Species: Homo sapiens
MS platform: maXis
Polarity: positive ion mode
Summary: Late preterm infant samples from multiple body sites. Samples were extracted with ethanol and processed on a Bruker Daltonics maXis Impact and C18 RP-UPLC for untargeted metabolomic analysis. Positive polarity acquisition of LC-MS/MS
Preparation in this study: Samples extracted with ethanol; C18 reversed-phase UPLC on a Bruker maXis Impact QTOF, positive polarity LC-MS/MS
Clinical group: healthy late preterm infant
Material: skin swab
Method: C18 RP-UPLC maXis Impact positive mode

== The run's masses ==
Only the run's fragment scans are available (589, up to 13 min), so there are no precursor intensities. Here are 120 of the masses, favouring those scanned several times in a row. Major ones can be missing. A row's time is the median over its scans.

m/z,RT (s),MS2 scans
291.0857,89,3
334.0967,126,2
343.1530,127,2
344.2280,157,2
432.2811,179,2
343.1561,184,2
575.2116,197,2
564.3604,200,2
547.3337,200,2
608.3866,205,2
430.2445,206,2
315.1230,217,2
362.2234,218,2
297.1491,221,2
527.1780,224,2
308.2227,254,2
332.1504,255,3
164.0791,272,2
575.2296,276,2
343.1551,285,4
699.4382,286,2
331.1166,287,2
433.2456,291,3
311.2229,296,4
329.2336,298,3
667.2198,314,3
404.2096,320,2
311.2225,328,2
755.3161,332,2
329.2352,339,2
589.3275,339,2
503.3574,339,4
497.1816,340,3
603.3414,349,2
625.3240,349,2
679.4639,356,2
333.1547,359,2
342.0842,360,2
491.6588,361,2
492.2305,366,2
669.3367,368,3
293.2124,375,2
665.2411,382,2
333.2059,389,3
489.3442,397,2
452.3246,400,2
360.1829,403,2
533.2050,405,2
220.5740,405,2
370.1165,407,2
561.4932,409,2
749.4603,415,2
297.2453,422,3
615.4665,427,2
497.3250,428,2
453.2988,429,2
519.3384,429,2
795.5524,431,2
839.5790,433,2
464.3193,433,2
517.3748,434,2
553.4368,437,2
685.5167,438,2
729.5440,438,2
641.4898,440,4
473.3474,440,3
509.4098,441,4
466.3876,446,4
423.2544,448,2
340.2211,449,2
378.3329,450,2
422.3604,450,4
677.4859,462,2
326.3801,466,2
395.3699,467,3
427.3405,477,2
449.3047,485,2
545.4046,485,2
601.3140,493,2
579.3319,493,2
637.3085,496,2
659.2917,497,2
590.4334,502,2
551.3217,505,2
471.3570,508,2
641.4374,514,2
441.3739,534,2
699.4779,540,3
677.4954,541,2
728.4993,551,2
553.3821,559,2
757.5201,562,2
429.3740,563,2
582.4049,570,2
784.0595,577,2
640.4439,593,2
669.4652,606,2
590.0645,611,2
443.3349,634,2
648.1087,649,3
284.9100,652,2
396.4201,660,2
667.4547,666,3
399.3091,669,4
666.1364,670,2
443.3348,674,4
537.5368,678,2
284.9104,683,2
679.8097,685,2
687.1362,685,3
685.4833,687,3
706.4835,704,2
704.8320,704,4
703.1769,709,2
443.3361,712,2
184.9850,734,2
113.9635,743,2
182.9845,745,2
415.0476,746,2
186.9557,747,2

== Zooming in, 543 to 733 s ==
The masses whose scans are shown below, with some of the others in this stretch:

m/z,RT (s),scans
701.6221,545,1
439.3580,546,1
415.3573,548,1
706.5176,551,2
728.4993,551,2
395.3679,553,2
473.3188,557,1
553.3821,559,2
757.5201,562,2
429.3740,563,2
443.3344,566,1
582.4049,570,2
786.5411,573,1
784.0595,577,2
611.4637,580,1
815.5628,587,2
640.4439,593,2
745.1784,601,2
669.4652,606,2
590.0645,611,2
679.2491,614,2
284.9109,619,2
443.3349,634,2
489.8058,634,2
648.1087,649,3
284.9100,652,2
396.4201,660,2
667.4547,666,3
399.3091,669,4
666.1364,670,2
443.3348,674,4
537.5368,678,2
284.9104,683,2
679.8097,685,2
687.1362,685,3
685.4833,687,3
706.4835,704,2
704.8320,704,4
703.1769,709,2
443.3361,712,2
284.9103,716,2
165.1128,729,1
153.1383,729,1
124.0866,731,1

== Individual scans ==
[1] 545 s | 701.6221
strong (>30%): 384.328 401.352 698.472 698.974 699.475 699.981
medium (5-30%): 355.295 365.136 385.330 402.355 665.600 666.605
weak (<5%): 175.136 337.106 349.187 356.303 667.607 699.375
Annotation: Losses from the precursor: 2 H2O to 665.600. Fragments: 665.600 C44H77N2O2+, 401.352 C26H45N2O+, 384.328 C26H42NO+, 355.295 C20H39N2O3+. Tentative composition C44H81N2O4+. Some main peaks are unassigned, so the spectrum may be mixed.

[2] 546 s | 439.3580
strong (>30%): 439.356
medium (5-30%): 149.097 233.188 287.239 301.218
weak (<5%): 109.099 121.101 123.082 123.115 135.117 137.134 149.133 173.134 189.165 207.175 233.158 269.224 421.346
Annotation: Losses from the precursor: H2O to 421.346. C30H47O2+; most likely C30H46O2 as [M+H]+. No structure assigned. A better scan would help confirm this. Confidence 0.88.
Possible structures for C30H46O2 [M+H]+ (probability):
  0.06 CC1(CO)CCC2(C)CCC3(C)C(=CC(=O)C4C5(C)CC=CC(C)(C)C5CCC43C)C2C1
  0.05 CC1CCC2(C)CCC3(C)C(=CC(=O)C4C5(C)CCC(=O)C(C)(C)C5CCC43C)C2C1C
  0.05 Olean-12-ene-3,11-dione, CC1(C)CCC2(C)CCC3(C)C(=CC(=O)C4C5(C)CCC(=O)C(C)(C)C5CCC43C)C2C1
  0.84 none of these

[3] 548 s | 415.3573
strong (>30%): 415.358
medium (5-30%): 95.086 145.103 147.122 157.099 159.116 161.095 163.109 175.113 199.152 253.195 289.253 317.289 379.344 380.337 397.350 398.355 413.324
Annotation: Peaks explained: 397.350 C28H45O+, 289.253 C20H33O+, 175.113 C12H15O+, 145.103 C11H13+. The ion is C28H47O2+. Confidence 0.91.
Possible structures for C28H46O2 [M+H]+ (probability):
  0.34 CC(C)C(C)CC(O)C(C)C1CCC2C3=CC=C4CC(O)CCC4(C)C3CCC21C
  0.06 CC1=C(C=CC2=CCCC3(C)C2CCC3C(C)CCC(C)C(C)C)CC(O)CC1O
  0.06 CC(C)CCCC(C)C1CCC2C3=CC=C4CC(O)C(C)C(O)C4(C)C3CCC21C
  0.06 Ergosta-5,24(28)-diene-3,7-diol, C=C(CCC(C)C1CCC2C3C(O)C=C4CC(O)CCC4(C)C3CCC12C)C(C)C
  0.03 C=C1C(=CC=C2CCCC3(C)C2CCC3C(C)CCCC(C)C)CC(O)C(C)C1O
  0.45 none of these

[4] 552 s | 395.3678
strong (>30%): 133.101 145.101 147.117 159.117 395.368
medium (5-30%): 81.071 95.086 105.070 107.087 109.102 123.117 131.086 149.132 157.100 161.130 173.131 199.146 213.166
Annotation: Fragments: 159.117 C12H15+, 145.101 C11H13+, 133.101 C10H13+. Tentative composition C29H47+. Confidence 0.88.
Possible structures (probability):
  0.19 Ikshusterol, CCC(CCC(C)C1CCC2C3C(O)C=C4CC(O)CCC4(C)C3CCC12C)C(C)C as [M+H-2H2O]+
  0.04 Stigmast-4-ene-3,6-diol, CCC(CCC(C)C1CCC2C3CC(O)C4=CC(O)CCC4(C)C3CCC12C)C(C)C as [M+H-2H2O]+
  0.04 CCC(CCC(C)C1CCC2C3C=CC4=CC=CCC4(C)C3CCC12C)C(C)C as [M+H]+
  0.73 none of these

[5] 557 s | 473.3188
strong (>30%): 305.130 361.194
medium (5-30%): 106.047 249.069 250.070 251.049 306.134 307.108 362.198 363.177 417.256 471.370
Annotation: Assigned ions: 417.256 C25H38O3P+, 361.194 C21H30O3P+, 305.130 C17H22O3P+. C29H46O3P+; most likely C29H45O3P as [M+H]+. No structure assigned. Confidence 0.92. Class: Benzene and substituted derivatives.
Possible structures for C29H45O3P [M+H]+ (probability):
  0.25 CC(C)(C)c1ccc(OP(C)(=O)Oc2ccc(C(C)(C)C)cc2C(C)(C)C)c(C(C)(C)C)c1
  0.14 bis(2,4-ditert-butylphenyl) methyl phosphite, COP(Oc1ccc(C(C)(C)C)cc1C(C)(C)C)Oc1ccc(C(C)(C)C)cc1C(C)(C)C
  0.11 Cc1cc(C(C)(C)C)c(OP(O)Oc2ccc(C(C)(C)C)cc2C(C)(C)C)c(C(C)(C)C)c1
  0.50 none of these

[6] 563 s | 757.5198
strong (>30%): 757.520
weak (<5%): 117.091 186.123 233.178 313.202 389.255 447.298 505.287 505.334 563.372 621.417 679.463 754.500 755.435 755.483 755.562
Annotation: Tentative composition C42H75N2NaO6P+. Another ion of the same compound would help confirm this.

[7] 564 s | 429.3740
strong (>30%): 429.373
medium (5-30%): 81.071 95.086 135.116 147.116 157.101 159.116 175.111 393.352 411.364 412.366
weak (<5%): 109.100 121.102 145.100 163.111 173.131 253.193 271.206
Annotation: Losses from the precursor: H2O to 411.364, 2 H2O to 393.352. Fragments: 411.364 C29H47O+, 175.111 C12H15O+. Tentatively CCC(CCC(C)C1CCC2C3C(=O)C=C4CC(O)CCC4(C)C3CCC12C)C(C)C or a related isomer (C29H48O2, [M+H]+). Confidence 0.51.
Possible structures for C29H48O2 [M+H]+ (probability):
  0.34 CCC(CCC(C)C1CCC2C3C(=O)C=C4CC(O)CCC4(C)C3CCC12C)C(C)C
  0.08 CCC(CCC(C)C1CCC2C3C(C=O)=C4CC(O)CCC4(C)C3CCC12C)C(C)C
  0.04 Stigmastane-3,6-dione, CCC(CCC(C)C1CCC2C3CC(=O)C4CC(=O)CCC4(C)C3CCC12C)C(C)C
  0.54 none of these

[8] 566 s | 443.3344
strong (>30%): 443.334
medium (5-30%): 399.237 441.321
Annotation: Tentative composition C30H44NaO+. Another ion of the same compound would help confirm this.

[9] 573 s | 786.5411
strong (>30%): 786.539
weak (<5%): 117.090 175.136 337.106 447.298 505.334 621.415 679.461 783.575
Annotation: Likely the lipid PC O-36:6 (C44H78NO7P, [M+Na]+). Another ion of the same compound would help confirm this. Confidence 0.75.

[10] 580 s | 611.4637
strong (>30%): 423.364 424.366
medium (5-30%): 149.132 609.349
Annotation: C39H63O5+; most likely C39H62O5 as [M+H]+. No structure assigned. Confidence 0.90.

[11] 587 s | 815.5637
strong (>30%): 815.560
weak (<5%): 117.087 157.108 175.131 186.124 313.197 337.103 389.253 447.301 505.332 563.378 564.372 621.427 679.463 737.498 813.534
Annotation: Tentative composition C46H81NaO8P+. Another ion of the same compound would help confirm this. Confidence 0.57.

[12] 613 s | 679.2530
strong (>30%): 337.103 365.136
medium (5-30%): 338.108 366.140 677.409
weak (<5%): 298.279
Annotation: Formula candidates: C40H39O10+, score 0.25. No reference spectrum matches.

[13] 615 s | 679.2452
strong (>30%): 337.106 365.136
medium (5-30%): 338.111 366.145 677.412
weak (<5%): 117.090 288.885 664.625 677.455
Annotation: Formula candidates: C29H43O18+, score 0.28. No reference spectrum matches.

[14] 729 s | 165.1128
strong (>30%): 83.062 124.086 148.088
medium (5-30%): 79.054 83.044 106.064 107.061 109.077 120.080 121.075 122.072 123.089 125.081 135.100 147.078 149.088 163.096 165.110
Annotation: Fragment formulas: 148.088 C8H10N3+, 124.086 C6H10N3+, 122.072 C6H8N3+, 83.062 C4H7N2+. The ion is C8H13N4+. Confidence 1.00.

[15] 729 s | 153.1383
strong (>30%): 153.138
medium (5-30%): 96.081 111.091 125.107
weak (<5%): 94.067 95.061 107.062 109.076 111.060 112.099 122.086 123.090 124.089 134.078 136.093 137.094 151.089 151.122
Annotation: Peaks explained: 125.107 C7H13N2+, 111.091 C6H11N2+, 109.076 C6H9N2+, 96.081 C6H10N+, 95.061 C5H7N2+, 94.067 C6H8N+. The ion is C9H17N2+. Confidence 1.00.

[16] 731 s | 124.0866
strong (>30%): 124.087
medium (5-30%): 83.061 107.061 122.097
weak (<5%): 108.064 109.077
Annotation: Fragment formulas: 107.061 C6H7N2+, 83.061 C4H7N2+. The ion is C6H10N3+. Confidence 1.00.

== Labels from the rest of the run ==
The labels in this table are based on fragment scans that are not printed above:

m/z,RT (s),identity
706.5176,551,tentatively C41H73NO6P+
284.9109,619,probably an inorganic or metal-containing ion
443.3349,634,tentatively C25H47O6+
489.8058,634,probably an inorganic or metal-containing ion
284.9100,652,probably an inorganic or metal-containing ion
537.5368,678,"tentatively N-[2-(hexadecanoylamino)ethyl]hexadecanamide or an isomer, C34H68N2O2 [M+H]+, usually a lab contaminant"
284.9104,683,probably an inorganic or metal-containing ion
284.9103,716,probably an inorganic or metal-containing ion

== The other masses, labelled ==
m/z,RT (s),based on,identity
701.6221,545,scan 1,tentatively C44H81N2O4+ (the spectrum may be mixed)
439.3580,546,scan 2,probably C30H46O2 [M+H]+
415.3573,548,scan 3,C28H47O2+
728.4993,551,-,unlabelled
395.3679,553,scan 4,tentatively C29H47+
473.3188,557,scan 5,probably C29H45O3P [M+H]+
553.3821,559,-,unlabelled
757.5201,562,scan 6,tentatively C42H75N2NaO6P+
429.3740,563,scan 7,"tentatively CCC(CCC(C)C1CCC2C3C(=O)C=C4CC(O)CCC4(C)C3CCC12C)C(C)C or an isomer, C29H48O2 [M+H]+"
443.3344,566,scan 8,tentatively C30H44NaO+
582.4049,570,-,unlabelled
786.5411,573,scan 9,"likely PC O-36:6, C44H78NO7P [M+Na]+"
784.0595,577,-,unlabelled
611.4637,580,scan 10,probably C39H62O5 [M+H]+
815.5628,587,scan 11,tentatively C46H81NaO8P+
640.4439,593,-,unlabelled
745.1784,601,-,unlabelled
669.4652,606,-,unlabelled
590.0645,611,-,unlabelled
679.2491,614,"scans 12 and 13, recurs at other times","unlabelled (perhaps background, or a peak's tail)"
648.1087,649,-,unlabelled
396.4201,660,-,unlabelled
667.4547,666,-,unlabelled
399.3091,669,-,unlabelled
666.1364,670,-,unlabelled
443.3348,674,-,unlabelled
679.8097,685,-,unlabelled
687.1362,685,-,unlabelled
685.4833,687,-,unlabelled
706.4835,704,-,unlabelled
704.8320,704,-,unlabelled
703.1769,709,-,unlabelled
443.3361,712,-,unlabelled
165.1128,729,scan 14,C8H13N4+
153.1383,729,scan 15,C9H17N2+
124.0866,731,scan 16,C6H10N3+